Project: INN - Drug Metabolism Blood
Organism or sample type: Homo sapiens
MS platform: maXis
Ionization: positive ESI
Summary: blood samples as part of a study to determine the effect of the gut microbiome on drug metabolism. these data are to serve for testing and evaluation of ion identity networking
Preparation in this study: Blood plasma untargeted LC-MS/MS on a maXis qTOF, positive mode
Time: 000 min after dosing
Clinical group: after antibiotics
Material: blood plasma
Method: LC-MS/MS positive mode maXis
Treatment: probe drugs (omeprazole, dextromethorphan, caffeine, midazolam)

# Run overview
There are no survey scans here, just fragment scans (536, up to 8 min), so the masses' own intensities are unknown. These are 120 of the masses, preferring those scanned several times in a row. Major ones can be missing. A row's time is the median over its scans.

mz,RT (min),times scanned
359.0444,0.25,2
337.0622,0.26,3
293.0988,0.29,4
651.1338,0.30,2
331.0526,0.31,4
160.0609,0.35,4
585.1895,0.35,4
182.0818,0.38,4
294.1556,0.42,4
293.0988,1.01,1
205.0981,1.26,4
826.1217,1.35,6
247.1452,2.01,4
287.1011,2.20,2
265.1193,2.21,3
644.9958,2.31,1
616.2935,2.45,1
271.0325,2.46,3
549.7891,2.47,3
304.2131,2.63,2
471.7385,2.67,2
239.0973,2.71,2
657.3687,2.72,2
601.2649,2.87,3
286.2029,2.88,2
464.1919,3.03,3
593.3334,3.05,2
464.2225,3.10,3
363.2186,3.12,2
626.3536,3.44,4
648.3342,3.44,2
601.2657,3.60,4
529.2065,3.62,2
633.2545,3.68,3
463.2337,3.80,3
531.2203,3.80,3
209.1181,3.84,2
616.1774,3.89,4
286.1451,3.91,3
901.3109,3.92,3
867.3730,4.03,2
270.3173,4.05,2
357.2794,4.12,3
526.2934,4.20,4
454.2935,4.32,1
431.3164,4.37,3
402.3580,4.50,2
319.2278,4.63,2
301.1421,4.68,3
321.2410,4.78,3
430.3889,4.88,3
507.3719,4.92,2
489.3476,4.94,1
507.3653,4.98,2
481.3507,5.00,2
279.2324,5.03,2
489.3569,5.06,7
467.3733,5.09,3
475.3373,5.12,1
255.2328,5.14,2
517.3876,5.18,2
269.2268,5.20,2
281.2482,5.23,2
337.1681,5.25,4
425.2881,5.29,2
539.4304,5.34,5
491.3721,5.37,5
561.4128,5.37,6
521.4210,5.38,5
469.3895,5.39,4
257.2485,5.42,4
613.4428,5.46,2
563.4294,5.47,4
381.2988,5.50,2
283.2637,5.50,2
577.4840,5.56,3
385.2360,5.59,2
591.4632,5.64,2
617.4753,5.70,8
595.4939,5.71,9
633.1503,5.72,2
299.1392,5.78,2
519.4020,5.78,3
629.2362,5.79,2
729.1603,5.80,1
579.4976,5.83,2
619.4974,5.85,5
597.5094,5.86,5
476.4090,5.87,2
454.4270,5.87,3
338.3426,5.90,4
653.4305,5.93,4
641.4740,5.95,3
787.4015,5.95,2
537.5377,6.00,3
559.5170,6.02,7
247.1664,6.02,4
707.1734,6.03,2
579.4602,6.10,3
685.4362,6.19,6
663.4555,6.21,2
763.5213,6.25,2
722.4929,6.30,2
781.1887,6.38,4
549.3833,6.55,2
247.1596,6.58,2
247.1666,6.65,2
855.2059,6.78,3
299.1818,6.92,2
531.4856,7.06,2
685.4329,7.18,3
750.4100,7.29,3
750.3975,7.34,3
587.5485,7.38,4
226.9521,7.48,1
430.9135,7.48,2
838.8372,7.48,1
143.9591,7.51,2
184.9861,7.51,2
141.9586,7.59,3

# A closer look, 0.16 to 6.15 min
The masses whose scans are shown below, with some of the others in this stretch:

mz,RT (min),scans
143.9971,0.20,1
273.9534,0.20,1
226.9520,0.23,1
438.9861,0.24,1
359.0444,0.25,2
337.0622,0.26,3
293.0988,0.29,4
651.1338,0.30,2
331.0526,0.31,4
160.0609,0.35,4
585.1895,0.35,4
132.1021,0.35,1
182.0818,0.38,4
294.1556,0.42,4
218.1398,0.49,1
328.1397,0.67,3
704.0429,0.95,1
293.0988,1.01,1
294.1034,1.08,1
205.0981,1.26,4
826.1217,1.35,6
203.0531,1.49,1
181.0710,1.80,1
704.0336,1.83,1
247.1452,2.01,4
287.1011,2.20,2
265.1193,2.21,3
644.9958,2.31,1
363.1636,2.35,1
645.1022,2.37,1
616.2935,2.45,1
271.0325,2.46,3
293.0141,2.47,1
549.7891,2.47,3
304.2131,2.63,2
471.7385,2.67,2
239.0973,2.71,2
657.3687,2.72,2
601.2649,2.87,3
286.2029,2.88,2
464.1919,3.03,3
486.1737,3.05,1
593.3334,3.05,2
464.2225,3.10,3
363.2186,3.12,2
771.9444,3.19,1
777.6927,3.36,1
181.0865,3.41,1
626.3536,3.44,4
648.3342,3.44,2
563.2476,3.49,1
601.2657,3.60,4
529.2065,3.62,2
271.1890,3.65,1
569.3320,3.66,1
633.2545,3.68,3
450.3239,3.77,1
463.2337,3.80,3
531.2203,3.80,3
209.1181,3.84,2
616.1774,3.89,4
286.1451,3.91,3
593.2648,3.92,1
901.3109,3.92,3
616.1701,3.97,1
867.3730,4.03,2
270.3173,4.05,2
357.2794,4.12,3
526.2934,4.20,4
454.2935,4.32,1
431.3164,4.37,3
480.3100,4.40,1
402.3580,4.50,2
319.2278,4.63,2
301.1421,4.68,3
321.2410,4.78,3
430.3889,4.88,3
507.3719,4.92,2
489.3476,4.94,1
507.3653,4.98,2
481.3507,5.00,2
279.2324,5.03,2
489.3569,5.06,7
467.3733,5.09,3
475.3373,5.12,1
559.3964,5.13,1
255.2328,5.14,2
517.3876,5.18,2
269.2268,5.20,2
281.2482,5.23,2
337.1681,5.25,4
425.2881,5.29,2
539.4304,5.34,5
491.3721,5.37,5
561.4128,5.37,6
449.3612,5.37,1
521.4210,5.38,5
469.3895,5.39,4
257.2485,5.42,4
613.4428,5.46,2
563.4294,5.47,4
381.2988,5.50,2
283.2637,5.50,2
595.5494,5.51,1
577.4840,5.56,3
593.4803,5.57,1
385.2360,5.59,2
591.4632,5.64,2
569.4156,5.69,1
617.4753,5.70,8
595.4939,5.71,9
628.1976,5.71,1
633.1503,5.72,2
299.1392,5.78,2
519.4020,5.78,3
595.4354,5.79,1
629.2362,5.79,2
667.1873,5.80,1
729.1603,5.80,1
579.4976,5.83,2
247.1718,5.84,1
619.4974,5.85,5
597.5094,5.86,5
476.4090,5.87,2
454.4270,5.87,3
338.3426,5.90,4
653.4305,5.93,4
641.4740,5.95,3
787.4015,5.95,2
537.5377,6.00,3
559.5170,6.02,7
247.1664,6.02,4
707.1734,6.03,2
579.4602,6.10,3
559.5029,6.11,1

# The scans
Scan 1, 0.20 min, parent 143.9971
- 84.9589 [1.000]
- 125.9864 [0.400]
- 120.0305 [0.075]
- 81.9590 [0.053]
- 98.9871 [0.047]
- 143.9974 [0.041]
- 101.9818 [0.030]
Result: Reads as inorganic or metal-containing ion. Confidence 0.80.

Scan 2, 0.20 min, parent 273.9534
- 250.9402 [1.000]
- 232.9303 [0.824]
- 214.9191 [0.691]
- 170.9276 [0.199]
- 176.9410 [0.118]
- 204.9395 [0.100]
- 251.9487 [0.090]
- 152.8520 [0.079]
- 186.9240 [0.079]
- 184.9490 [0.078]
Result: Reads as inorganic or metal-containing ion. Confidence 0.80.

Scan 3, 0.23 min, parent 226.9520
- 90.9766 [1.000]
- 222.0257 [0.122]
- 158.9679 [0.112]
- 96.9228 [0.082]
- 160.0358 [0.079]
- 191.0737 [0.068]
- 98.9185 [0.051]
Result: Reads as salt cluster ion. This scan alone may not settle the call. Confidence 0.95.

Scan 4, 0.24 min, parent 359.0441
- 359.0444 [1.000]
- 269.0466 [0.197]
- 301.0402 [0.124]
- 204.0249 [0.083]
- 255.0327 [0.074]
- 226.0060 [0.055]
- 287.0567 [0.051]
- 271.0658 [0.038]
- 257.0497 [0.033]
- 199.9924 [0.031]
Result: Candidate ion formulas, none certain: C15H11N4O5S+, score 0.15.

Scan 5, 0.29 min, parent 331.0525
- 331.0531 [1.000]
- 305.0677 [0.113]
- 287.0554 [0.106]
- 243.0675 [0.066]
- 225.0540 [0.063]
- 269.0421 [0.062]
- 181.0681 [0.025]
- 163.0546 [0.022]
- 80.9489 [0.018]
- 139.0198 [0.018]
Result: Best ion formula, uncertain: C10H16KN2O8+. Another ion of the same compound would help confirm this.

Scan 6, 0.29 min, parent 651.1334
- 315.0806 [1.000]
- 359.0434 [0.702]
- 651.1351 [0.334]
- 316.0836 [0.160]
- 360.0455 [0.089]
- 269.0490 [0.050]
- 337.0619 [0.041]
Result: Candidate ion formulas, none certain: C30H28NaO15+, score 0.10.

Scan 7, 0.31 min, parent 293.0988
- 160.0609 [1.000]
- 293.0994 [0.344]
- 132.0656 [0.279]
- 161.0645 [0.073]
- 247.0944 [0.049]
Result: Level 2: EDTA | C10H16N2O8 | [M+H]+ | O=C(O)CN(CCN(CC(=O)O)CC(=O)O)CC(=O)O.
Peak formulas, by exact mass:
293.0994: C10H17N2O8+ precursor
247.0944: C9H15N2O6+ (loss of CH2O2)
160.0609: C6H10NO4+ (piece *CCN(CC(=O)O)CC(=O)O)
132.0656: C5H10NO3+ (loss of C5H7NO5)

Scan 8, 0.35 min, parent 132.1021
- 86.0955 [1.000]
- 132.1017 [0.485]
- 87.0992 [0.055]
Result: Ion C6H14NO2+, likely [M+H]+ of C6H13NO2; structure open. Confidence 0.84.
Peak formulas, by exact mass:
132.1017: C6H14NO2+ precursor
86.0955: C5H12N+ (loss of CH2O2)
Candidates for C6H13NO2 [M+H]+, with the chance of each:
Isoleucine, CCC(C)C(N)C(=O)O (0.27)
Leucine, CC(C)CC(N)C(=O)O (0.05)
something else (0.68)

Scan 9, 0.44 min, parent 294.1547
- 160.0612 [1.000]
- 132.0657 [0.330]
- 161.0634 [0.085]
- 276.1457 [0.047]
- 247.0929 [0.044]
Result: Ion C12H24NO7+, likely [M+H]+ of C12H23NO7; structure open. Confidence 0.77. Likely class: Carboxylic acids and derivatives.
Peak formulas, by exact mass:
276.1457: C12H22NO6+ (loss of H2O)
160.0612: C6H10NO4+ (loss of C6H14O3)
132.0657: C5H10NO3+ (loss of C7H14O4)

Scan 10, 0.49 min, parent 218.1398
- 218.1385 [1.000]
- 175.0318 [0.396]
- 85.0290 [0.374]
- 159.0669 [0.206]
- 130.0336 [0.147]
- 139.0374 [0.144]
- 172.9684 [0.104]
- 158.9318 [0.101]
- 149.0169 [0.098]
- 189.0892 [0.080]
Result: The ion is C10H20NO4+. This scan alone may not settle the call.

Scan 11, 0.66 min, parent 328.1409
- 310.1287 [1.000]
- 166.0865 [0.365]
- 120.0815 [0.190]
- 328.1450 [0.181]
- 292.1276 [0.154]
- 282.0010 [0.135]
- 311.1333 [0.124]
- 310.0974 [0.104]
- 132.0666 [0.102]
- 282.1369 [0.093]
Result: Ion C15H22NO7+, likely [M+H]+ of C15H21NO7; structure open. This scan alone may not settle the call. Confidence 0.83.
Peak formulas, by exact mass:
310.1287: C15H20NO6+ (loss of H2O)
282.1369: C14H20NO5+ (loss of CH2O2)
166.0865: C9H12NO2+ (loss of C6H10O5)
132.0666: C5H10NO3+ (loss of C10H12O4)
120.0815: C8H10N+

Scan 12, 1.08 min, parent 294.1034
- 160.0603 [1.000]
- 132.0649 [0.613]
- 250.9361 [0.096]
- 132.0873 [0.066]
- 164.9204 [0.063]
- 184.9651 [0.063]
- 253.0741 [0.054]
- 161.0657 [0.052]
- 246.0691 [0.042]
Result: [M+H]+ of C10H16N2O8; best candidate, uncertain: EDTA, O=C(O)CN(CCN(CC(=O)O)CC(=O)O)CC(=O)O. The selected precursor is its M+1 isotope peak. Confidence 0.61.

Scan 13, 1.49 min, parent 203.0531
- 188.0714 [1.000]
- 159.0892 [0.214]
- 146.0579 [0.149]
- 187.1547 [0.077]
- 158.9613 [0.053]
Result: Best ion formula, uncertain: C7H8N4NaO2+. Another ion of the same compound would help confirm this. Much of the strong signal is not assigned to this ion.

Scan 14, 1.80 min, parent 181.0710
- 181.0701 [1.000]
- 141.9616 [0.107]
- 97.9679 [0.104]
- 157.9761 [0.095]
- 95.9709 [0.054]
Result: The ion is C7H9N4O2+. This scan alone may not settle the call.

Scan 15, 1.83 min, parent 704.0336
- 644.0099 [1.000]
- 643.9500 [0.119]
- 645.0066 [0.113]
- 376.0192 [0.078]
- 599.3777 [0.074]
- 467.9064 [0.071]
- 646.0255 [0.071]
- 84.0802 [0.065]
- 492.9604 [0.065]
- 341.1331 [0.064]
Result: Neutral losses: C2H4O2 to 644.0099. Fragments with one fitting formula: 84.0802 C5H10N+.

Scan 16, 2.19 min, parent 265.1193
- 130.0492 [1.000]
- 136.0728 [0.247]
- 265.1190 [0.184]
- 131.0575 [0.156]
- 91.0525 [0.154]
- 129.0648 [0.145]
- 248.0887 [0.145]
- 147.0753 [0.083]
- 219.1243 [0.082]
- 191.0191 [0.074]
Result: Tentative: Phenylacetylglutamine (C13H16N2O4, [M+H]+), NC(=O)CCC(NC(=O)Cc1ccccc1)C(=O)O, or a close isomer.
Peak formulas, by exact mass:
265.1190: C13H17N2O4+ precursor
147.0753: C5H11N2O3+ (loss of C8H6O)
130.0492: C5H8NO3+ (loss of C8H9NO)
129.0648: C5H9N2O2+ (loss of C8H8O2)
91.0525: C7H7+ (loss of C6H10N2O4)

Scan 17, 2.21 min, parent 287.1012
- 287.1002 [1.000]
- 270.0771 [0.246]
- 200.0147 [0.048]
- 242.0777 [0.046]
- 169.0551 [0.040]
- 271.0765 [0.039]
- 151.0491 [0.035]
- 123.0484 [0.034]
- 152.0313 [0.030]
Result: Comes out with scan 16, and the two masses fit one molecule, C13H16N2O4, as [M+H]+ there and [M+Na]+ here. The ion is then C13H16N2NaO4+.

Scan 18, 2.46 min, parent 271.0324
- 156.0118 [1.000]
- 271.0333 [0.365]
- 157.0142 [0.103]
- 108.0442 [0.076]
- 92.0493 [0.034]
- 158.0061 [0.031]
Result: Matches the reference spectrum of sulfamethizole. Formula C9H10N4O2S2, ion [M+H]+, structure Cc1nnc(NS(=O)(=O)c2ccc(N)cc2)s1.
Peak formulas, by exact mass:
271.0333: C9H11N4O2S2+ precursor
156.0118: C6H6NO2S+ (piece *S(=O)(=O)c1ccc(N)cc1)
108.0442: C6H6NO+ (loss of C3H5N3OS2)
92.0493: C6H6N+ (piece *c1ccc(N)cc1)

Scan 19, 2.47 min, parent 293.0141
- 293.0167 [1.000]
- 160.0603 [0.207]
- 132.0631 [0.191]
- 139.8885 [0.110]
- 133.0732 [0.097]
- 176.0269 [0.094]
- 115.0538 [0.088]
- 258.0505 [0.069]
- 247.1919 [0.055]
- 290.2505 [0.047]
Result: Appears at about the same time as scan 18, and the two masses fit one molecule, C9H10N4O2S2, as [M+H]+ there and [M+Na]+ here. [M+Na]+ of C9H10N4O2S2, probably sulfamethizole, Cc1nnc(NS(=O)(=O)c2ccc(N)cc2)s1. Confidence 0.87. Likely class: Benzene and substituted derivatives. Another ion of the same compound would help confirm this.

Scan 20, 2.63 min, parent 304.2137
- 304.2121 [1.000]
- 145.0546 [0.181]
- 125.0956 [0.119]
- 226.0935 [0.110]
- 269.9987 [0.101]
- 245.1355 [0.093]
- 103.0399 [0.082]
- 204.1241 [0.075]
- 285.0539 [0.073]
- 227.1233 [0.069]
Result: The ion is C15H30NO5+. This scan alone may not settle the call.

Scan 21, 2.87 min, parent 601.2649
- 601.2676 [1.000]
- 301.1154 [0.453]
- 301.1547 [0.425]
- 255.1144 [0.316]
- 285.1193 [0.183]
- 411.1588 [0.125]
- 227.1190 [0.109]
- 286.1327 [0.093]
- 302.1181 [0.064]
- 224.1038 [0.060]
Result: Best ion formula, uncertain: C33H37N4O7+. Confidence 0.53.
Peak formulas, by exact mass:
601.2676: C33H37N4O7+ precursor
301.1547: C17H21N2O3+
286.1327: C19H16N3+
285.1193: C11H17N4O5+
227.1190: C14H15N2O+
224.1038: C10H14N3O3+

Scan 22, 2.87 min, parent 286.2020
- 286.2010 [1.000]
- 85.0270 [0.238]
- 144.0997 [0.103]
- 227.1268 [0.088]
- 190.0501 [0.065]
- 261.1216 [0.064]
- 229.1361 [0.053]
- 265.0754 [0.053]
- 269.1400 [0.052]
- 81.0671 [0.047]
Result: The ion is C15H28NO4+.

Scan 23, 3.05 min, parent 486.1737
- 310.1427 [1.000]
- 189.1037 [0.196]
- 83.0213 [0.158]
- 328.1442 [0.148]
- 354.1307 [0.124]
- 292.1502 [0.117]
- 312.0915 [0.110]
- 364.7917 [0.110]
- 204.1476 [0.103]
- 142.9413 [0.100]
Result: Ion C23H29NNaO9+, likely [M+Na]+ of C23H29NO9; structure open. Another ion of the same compound would help confirm this. Confidence 0.90.
Peak formulas, by exact mass:
354.1307: C18H21NNaO5+ (loss of C5H8O4)
292.1502: C14H23NNaO4+ (loss of C9H6O5)

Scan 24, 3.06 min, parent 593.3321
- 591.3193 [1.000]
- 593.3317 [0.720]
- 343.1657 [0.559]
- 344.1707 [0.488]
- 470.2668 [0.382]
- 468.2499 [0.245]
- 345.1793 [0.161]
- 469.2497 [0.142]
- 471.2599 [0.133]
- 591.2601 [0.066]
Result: Best ion formula, uncertain: C33H45N4O6+. Confidence 0.56.
Candidates for C33H44N4O6 [M+H]+, with the chance of each:
Urobilinogen, CCC1=C(C)C(Cc2[nH]c(Cc3[nH]c(CC4NC(=O)C(C)=C4CC)c(C)c3CCC(=O)O)c(CCC(=O)O)c2C)NC1=O (0.46)
something else (0.54)

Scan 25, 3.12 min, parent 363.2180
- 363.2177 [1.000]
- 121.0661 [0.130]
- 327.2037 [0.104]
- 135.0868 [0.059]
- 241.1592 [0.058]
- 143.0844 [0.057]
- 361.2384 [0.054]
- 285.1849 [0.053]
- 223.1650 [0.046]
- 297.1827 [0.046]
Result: [M+H]+ of C21H30O5; a weak lead is Hydrocortisone, CC12CCC(=O)C=C1CCC1C2C(O)CC2(C)C1CCC2(O)C(=O)CO or something close to it.

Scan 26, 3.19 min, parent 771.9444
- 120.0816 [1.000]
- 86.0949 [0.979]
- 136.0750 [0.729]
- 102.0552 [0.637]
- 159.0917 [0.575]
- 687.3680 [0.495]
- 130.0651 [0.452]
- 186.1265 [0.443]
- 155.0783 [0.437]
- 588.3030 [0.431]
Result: Fragments with one fitting formula: 102.0552 C4H8NO2+, 86.0949 C5H12N+. Possible markers: 86.0949 (leucine or isoleucine immonium).

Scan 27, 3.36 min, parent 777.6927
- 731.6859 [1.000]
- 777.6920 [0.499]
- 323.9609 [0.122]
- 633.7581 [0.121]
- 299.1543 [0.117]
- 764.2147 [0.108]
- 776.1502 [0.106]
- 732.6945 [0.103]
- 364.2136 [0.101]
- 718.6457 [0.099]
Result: Best ion formula, uncertain: C47H94NaO6+. This scan alone may not settle the call. Confidence 0.89.
Peak formulas, by exact mass:
777.6920: C47H94NaO6+ precursor
731.6859: C46H92NaO4+ (loss of CH2O2)

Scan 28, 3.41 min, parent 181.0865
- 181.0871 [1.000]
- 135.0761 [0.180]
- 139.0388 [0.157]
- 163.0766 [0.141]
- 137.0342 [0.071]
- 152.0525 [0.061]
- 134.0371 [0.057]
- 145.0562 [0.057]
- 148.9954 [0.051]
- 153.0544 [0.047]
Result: Ion C10H13O3+, likely [M+H]+ of C10H12O3; structure open.

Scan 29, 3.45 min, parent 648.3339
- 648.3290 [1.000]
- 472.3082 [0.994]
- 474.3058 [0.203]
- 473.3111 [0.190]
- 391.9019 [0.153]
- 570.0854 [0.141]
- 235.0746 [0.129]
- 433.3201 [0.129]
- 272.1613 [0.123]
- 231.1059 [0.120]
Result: Best ion formula, uncertain: C32H51NNaO11+. This scan alone may not settle the call. Confidence 0.80.
Candidates for C32H51NO11 [M+Na]+, with the chance of each:
CC(CCC(=O)NCC(=O)O)C1CCC2C3CCC4CC(OC5OC(C(=O)O)C(O)C(O)C5O)CCC4(C)C3CC(O)C12C (in silico) (0.06)
Glycochenodeoxycholic acid 3-glucuronide, CC(CCC(=O)NCC(=O)O)C1CCC2C3C(O)CC4CC(OC5OC(C(=O)O)C(O)C(O)C5O)CCC4(C)C3CCC12C (0.04)
something else (0.90)

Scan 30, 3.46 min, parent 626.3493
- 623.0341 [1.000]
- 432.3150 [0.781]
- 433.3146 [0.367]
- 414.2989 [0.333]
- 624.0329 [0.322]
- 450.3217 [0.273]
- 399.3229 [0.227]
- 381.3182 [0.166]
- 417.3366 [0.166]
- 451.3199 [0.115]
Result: Ion C32H52NO11+, likely [M+H]+ of C32H51NO11; structure open. Confidence 0.94. Likely class: Steroids and steroid derivatives.
Peak formulas, by exact mass:
451.3199: C30H43O3+
450.3217: C26H44NO5+ (loss of C6H8O6)
432.3150: C26H42NO4+ (loss of C6H10O7)
417.3366: C27H45O3+
414.2989: C26H40NO3+
399.3229: C27H43O2+
381.3182: C27H41O+
Candidates for C32H51NO11 [M+H]+, with the chance of each:
Glycochenodeoxycholic acid 3-glucuronide, CC(CCC(=O)NCC(=O)O)C1CCC2C3C(O)CC4CC(OC5OC(C(=O)O)C(O)C(O)C5O)CCC4(C)C3CCC12C (0.24)
CC(CCC(=O)NCC(=O)O)C1CCC2C3CCC4CC(OC5OC(C(=O)O)C(O)C(O)C5O)CCC4(C)C3CC(O)C12C (in silico) (0.05)
something else (0.71)

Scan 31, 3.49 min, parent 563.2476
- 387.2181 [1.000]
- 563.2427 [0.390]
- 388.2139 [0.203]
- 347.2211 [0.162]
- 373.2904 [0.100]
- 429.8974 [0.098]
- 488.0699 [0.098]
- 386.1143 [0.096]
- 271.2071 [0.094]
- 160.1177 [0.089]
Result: Best ion formula, uncertain: C27H40NaO11+. This scan alone may not settle the call. Confidence 0.79.
Peak formulas, by exact mass:
563.2427: C27H40NaO11+ precursor
271.2071: C19H27O+

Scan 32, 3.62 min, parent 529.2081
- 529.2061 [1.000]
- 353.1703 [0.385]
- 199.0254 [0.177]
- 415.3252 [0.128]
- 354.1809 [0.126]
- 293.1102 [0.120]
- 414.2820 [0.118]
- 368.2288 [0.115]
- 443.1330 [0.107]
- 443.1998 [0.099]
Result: Best ion formula, uncertain: C26H34NaO10+. This scan alone may not settle the call.

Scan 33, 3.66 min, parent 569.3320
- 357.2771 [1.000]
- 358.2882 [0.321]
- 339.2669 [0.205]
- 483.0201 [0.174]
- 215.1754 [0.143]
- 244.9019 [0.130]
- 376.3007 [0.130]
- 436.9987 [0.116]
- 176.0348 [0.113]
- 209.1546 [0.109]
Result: [M+H]+ of C30H48O10; a weak lead is CC(CCC(=O)O)C1CCC2C3C(O)CC4CC(OC5OC(C(=O)O)C(O)C(O)C5O)CCC4(C)C3CCC12C or something close to it. Confidence 0.56. Likely class: Steroids and steroid derivatives.
Peak formulas, by exact mass:
357.2771: C24H37O2+
339.2669: C24H35O+
209.1546: C13H21O2+

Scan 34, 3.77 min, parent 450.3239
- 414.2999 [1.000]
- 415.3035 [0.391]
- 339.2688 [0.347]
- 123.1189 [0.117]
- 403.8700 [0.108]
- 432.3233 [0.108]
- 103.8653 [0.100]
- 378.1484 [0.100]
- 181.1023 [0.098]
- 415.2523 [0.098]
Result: Ion C26H44NO5+, likely [M+H]+ of C26H43NO5; structure open. Confidence 0.90.
Peak formulas, by exact mass:
414.2999: C26H40NO3+ (loss of 2 H2O)
339.2688: C24H35O+
181.1023: C14H13+

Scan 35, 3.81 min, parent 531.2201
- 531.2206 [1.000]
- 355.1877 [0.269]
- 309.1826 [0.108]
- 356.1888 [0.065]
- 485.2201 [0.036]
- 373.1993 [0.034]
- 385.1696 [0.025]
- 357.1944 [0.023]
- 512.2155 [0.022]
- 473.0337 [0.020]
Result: Best ion formula, uncertain: C26H36NaO10+. Confidence 0.77.
Peak formulas, by exact mass:
531.2206: C26H36NaO10+ precursor
485.2201: C25H34NaO8+ (loss of CH2O2)
355.1877: C20H28NaO4+ (loss of C6H8O6)

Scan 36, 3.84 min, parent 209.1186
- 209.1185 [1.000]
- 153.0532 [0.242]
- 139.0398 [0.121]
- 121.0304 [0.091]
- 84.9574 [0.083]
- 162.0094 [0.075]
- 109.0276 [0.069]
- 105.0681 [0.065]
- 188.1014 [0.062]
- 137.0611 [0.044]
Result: Ion C12H17O3+, likely [M+H]+ of C12H16O3; structure open. This scan alone may not settle the call. Confidence 0.80.
Peak formulas, by exact mass:
209.1185: C12H17O3+ precursor
153.0532: C8H9O3+ (loss of C4H8)
139.0398: C7H7O3+ (loss of C5H10)
137.0611: C8H9O2+ (loss of C4H8O)
109.0276: C6H5O2+ (loss of C6H12O)
105.0681: C8H9+ (loss of C4H8O3)

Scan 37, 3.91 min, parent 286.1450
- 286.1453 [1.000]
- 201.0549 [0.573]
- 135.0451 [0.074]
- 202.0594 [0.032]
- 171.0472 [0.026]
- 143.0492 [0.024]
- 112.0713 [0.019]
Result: Piperine, C17H19NO3, [M+H]+, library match (level 2). SMILES O=C(C=CC=Cc1ccc2c(c1)OCO2)N1CCCCC1.
Peak formulas, by exact mass:
286.1453: C17H20NO3+ precursor
201.0549: C12H9O3+ (piece *C(=O)C=CC=Cc1ccc2c(c1)OCO2)
143.0492: C10H7O+ (loss of C7H13NO2)
135.0451: C8H7O2+ (loss of C9H13NO)

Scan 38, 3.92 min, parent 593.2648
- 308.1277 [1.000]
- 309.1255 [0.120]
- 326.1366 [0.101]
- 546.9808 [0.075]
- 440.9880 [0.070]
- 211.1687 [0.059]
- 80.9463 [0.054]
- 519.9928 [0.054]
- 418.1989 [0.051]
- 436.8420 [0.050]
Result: Comes out with scan 37, and together they fit one molecule, C17H19NO3, as [M+H]+ there and [2M+Na]+ here. The ion is then C34H38N2NaO6+.

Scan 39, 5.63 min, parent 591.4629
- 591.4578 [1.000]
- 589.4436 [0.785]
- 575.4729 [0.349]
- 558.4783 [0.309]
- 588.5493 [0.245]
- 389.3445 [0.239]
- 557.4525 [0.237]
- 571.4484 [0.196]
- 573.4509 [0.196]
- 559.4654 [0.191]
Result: Best ion formula, uncertain: C36H63O6+. This scan alone may not settle the call.

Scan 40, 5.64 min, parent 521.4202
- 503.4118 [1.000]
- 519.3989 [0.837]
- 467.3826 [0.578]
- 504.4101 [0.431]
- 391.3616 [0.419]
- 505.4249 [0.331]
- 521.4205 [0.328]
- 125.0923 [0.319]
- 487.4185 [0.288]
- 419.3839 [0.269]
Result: Neutral losses: H2O to 503.4118.

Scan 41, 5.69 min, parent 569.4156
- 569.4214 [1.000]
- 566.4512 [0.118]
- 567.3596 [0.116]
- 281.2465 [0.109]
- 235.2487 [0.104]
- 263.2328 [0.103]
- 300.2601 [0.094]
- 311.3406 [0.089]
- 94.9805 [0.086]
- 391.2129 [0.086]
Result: Best ion formula, uncertain: C34H58NaO5+. Another ion of the same compound would help confirm this.

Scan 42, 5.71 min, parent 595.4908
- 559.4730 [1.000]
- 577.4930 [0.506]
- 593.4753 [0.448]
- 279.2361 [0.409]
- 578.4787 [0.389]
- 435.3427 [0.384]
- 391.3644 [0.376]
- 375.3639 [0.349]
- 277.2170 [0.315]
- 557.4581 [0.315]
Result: Best ion formula, uncertain: C36H67O6+.

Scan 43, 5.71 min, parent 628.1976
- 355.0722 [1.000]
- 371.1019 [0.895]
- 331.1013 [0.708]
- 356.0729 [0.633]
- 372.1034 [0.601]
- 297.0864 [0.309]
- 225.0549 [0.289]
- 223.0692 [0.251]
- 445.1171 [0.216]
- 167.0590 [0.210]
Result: Reads as siloxane background ion. This scan alone may not settle the call. Confidence 0.92.

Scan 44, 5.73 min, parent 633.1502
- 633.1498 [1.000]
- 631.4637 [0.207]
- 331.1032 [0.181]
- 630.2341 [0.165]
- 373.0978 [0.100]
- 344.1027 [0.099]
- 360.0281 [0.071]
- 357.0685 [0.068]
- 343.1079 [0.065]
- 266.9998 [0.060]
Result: Best ion formula, uncertain: C27H30NaO16+. Another ion of the same compound would help confirm this.

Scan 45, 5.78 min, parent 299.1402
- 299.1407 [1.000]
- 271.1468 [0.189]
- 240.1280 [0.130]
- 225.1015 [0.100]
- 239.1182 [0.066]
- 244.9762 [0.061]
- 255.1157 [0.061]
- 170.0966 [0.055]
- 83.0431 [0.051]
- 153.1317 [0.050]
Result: Best ion formula, uncertain: C17H19N2O3+. This scan alone may not settle the call. Confidence 0.81.
Peak formulas, by exact mass:
299.1407: C17H19N2O3+ precursor
271.1468: C16H19N2O2+ (loss of CO)
255.1157: C15H15N2O2+ (loss of C2H4O)
239.1182: C15H15N2O+ (loss of C2H4O2)
225.1015: C14H13N2O+ (loss of C3H6O2)
170.0966: C12H12N+ (loss of C5H7NO3)

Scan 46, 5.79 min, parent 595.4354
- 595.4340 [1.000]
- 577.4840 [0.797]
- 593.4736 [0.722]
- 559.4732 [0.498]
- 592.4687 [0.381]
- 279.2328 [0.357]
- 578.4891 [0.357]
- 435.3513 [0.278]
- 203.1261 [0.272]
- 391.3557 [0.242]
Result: Unassigned.

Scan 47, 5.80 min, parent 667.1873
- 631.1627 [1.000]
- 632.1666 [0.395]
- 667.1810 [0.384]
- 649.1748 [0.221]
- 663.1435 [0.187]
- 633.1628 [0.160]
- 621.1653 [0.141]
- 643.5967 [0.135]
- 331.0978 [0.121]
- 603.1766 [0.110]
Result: Neutral losses: H2O to 649.1748, 2 H2O to 631.1627. Candidate ion formulas, none certain: C22H39N2O19S+, score 0.26.

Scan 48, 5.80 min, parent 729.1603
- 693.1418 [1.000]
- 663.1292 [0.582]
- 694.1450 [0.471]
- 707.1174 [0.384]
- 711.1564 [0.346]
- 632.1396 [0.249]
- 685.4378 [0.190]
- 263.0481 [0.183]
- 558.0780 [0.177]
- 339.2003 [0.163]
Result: Neutral losses: 2 H2O to 693.1418. Candidate ion formulas, none certain: C32H34NaO18+, score 0.13.

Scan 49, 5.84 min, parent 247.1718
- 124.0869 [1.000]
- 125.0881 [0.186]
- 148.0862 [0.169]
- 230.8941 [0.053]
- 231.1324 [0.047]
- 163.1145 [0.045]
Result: Best ion formula, uncertain: C16H23O2+. This scan alone may not settle the call. Confidence 0.85.

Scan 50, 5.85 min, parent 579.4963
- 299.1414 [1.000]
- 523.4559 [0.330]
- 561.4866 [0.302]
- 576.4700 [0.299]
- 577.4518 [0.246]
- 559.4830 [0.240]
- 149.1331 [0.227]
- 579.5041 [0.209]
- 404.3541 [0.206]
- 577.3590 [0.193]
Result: Best ion formula, uncertain: C36H67O5+. This scan alone may not settle the call.

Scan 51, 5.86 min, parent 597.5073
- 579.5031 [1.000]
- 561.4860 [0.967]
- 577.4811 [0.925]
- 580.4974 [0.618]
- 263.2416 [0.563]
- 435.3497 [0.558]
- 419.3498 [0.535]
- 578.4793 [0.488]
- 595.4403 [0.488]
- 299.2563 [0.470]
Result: Best ion formula, uncertain: C36H69O6+.

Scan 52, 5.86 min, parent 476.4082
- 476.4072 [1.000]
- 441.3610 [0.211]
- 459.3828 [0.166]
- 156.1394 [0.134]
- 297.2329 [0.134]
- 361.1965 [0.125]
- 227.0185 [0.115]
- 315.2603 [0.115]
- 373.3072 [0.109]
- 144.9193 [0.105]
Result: Best ion formula, uncertain: C28H55NNaO3+. Another ion of the same compound would help confirm this.

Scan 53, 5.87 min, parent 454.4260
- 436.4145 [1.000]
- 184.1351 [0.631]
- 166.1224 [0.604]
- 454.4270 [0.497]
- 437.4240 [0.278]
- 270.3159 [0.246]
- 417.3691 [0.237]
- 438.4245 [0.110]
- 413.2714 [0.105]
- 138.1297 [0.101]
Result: [M+H]+ of C28H55NO3; a weak lead is 10-(octadecylamino)-10-oxodecanoic acid, CCCCCCCCCCCCCCCCCCNC(=O)CCCCCCCCC(=O)O or something close to it. Confidence 0.62.
Peak formulas, by exact mass:
454.4270: C28H56NO3+ precursor
436.4145: C28H54NO2+ (loss of H2O)
270.3159: C18H40N+ (loss of C10H16O3)
184.1351: C10H18NO2+
166.1224: C10H16NO+

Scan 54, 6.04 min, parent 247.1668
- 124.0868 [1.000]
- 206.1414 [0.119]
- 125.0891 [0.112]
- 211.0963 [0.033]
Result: Best ion formula, uncertain: C12H19N6+. Confidence 0.74.
Peak formulas, by exact mass:
206.1414: C10H16N5+ (loss of C2H3N)
124.0868: C6H10N3+ (loss of C6H9N3)

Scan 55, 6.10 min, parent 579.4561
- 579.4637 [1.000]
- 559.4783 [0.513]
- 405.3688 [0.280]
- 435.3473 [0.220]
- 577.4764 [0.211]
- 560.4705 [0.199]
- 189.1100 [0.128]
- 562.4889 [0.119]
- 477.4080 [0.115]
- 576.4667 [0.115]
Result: No confident match or formula.

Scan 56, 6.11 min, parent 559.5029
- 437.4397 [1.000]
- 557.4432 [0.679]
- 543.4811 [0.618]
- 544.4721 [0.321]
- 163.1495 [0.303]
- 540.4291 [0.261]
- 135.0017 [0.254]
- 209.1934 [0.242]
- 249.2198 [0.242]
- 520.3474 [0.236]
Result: Fragments with one fitting formula: 163.1495 C12H19+.

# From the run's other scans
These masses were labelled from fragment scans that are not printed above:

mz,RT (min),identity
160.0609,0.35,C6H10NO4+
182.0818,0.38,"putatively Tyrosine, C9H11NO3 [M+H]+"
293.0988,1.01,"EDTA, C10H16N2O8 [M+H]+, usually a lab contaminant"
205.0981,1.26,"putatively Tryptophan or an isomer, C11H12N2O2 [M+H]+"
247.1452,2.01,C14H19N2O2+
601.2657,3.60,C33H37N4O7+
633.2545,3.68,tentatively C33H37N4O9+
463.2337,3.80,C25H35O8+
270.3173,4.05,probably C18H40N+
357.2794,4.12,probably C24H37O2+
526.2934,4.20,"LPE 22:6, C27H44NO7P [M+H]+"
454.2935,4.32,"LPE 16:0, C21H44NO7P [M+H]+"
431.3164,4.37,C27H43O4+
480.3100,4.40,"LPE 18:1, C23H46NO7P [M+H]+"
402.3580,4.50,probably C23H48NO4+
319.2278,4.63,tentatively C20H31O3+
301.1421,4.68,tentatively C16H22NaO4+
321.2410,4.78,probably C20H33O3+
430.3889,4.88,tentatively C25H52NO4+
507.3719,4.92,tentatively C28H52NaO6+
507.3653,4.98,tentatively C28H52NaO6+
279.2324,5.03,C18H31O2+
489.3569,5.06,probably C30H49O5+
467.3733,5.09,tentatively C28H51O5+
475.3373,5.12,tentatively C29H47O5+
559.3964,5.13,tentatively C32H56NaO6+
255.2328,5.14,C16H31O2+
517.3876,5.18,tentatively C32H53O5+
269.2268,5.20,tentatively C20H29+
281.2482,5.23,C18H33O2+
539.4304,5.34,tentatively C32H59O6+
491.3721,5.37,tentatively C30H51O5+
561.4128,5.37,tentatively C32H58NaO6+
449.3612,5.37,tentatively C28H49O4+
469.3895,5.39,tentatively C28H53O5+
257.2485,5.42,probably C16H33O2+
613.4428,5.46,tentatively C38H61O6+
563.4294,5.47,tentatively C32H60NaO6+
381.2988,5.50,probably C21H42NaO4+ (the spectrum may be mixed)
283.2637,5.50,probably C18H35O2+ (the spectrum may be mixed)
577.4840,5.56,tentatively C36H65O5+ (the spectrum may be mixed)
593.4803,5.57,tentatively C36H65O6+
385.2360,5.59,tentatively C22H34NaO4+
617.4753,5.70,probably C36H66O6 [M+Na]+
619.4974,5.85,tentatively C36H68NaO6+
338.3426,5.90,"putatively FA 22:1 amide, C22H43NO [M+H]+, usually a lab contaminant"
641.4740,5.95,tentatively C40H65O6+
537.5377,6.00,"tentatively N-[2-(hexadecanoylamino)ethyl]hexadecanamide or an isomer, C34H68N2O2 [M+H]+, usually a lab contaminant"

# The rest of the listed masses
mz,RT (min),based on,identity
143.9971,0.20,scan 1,probably an inorganic or metal-containing ion
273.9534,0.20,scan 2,probably an inorganic or metal-containing ion
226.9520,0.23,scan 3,probably a salt cluster ion
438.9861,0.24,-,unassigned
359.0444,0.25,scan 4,unassigned
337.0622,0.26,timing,"probably [M+2Na-H]+ of the molecule that gives 293.0988 (putatively EDTA), usually a lab contaminant"
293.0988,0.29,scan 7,"putatively EDTA, C10H16N2O8 [M+H]+, usually a lab contaminant"
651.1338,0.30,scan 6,unassigned
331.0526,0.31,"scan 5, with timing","probably [M+K]+ of the molecule that gives 293.0988 (putatively EDTA), usually a lab contaminant"
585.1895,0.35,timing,"probably [2M+H]+ of the molecule that gives 293.0988 (putatively EDTA), usually a lab contaminant"
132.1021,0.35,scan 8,probably C6H13NO2 [M+H]+
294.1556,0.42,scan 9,probably C12H23NO7 [M+H]+
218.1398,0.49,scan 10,probably C10H20NO4+
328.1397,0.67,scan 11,probably C15H21NO7 [M+H]+
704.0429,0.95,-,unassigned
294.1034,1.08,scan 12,perhaps an isotope peak of C10H17N2O8+
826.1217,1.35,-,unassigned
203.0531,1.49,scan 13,tentatively C7H8N4NaO2+ (the spectrum may be mixed)
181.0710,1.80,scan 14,probably C7H9N4O2+
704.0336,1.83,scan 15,unassigned
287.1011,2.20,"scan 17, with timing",probably [M+Na]+ of the molecule that gives 265.1193 (tentatively Phenylacetylglutamine or an isomer)
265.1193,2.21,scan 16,"tentatively Phenylacetylglutamine or an isomer, C13H16N2O4 [M+H]+"
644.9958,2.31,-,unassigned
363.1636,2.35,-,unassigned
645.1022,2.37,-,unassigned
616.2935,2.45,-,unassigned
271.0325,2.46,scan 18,"putatively sulfamethizole, C9H10N4O2S2 [M+H]+, often an added standard"
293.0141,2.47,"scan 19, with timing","probably [M+Na]+ of the molecule that gives 271.0325 (putatively sulfamethizole), often an added standard"
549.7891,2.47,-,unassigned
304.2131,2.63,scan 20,probably C15H30NO5+
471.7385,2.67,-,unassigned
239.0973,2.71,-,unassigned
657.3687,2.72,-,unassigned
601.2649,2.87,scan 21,tentatively C33H37N4O7+
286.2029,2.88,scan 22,probably C15H28NO4+
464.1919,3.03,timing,probably [M+H]+ of the molecule that gives 486.1737 (C23H29NO9)
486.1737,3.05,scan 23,probably C23H29NO9 [M+Na]+
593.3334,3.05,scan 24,tentatively C33H45N4O6+
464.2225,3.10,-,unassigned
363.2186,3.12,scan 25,"tentatively Hydrocortisone or an isomer, C21H30O5 [M+H]+"
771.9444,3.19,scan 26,unassigned
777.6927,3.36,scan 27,tentatively C47H94NaO6+
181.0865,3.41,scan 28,probably C10H12O3 [M+H]+
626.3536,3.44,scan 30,probably C32H51NO11 [M+H]+
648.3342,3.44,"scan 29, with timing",probably [M+Na]+ of the molecule that gives 626.3536 (C32H51NO11)
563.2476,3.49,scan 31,tentatively C27H40NaO11+
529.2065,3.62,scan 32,tentatively C26H34NaO10+
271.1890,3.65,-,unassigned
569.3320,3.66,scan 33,"tentatively CC(CCC(=O)O)C1CCC2C3C(O)CC4CC(OC5OC(C(=O)O)C(O)C(O)C5O)CCC4(C)C3CCC12C or an isomer, C30H48O10 [M+H]+"
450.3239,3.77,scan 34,probably C26H43NO5 [M+H]+
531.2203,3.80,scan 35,tentatively C26H36NaO10+
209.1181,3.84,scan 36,probably C12H16O3 [M+H]+
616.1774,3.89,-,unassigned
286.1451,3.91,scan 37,"putatively Piperine, C17H19NO3 [M+H]+"
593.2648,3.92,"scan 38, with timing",probably [2M+Na]+ of the molecule that gives 286.1451 (putatively Piperine)
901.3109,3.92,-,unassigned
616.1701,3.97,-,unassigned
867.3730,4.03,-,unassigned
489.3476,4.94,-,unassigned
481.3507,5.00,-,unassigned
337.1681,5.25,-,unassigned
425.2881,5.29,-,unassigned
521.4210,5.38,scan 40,unassigned
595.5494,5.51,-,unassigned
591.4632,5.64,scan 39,tentatively C36H63O6+
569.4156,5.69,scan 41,tentatively C34H58NaO5+
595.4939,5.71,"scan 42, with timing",probably [M+H]+ of the molecule that gives 617.4753 (C36H66O6)
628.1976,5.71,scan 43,probably a siloxane background ion
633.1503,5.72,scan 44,tentatively C27H30NaO16+
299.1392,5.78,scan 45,tentatively C17H19N2O3+
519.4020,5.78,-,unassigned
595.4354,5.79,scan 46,unassigned
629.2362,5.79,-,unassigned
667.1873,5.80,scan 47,unassigned
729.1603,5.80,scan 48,unassigned
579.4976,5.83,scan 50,tentatively C36H67O5+
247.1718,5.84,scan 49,tentatively C16H23O2+
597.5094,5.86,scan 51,tentatively C36H69O6+
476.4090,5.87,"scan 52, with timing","probably [M+Na]+ of the molecule that gives 454.4270 (tentatively 10-(octadecylamino)-10-oxodecanoic acid or an isomer), usually a lab contaminant"
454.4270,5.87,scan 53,"tentatively 10-(octadecylamino)-10-oxodecanoic acid or an isomer, C28H55NO3 [M+H]+, usually a lab contaminant"
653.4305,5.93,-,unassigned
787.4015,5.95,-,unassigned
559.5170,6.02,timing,"probably [M+Na]+ of the molecule that gives 537.5377 (tentatively N-[2-(hexadecanoylamino)ethyl]hexadecanamide or an isomer), usually a lab contaminant"
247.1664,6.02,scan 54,tentatively C12H19N6+
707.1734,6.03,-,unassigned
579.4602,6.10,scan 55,unassigned
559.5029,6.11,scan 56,unassigned

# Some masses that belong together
- At 0.29 min, 4 masses probably come from one molecule, putatively EDTA (C10H16N2O8), usually a lab contaminant: 293.0988 [M+H]+, 331.0526 [M+K]+, 337.0622 [M+2Na-H]+ and 585.1895 [2M+H]+.
- At 2.21 min, 2 masses probably come from one molecule, tentatively Phenylacetylglutamine or an isomer (C13H16N2O4): 265.1193 [M+H]+ and 287.1011 [M+Na]+.
- At 2.46 min, 2 masses probably come from one molecule, putatively sulfamethizole (C9H10N4O2S2), often an added standard: 271.0325 [M+H]+ and 293.0141 [M+Na]+.
- At 3.05 min, 2 masses probably come from one molecule, C23H29NO9: 486.1737 [M+Na]+ and 464.1919 [M+H]+.
- At 3.44 min, 2 masses probably come from one molecule, C32H51NO11: 626.3536 [M+H]+ and 648.3342 [M+Na]+.
- At 3.91 min, 2 masses probably come from one molecule, putatively Piperine (C17H19NO3): 286.1451 [M+H]+ and 593.2648 [2M+Na]+.
- At 5.70 min, 2 masses probably come from one molecule, C36H66O6: 617.4753 [M+Na]+ and 595.4939 [M+H]+.
- At 5.87 min, 2 masses probably come from one molecule, tentatively 10-(octadecylamino)-10-oxodecanoic acid or an isomer (C28H55NO3), usually a lab contaminant: 454.4270 [M+H]+ and 476.4090 [M+Na]+.
- At 6.00 min, 2 masses probably come from one molecule, tentatively N-[2-(hexadecanoylamino)ethyl]hexadecanamide or an isomer (C34H68N2O2), usually a lab contaminant: 537.5377 [M+H]+ and 559.5170 [M+Na]+.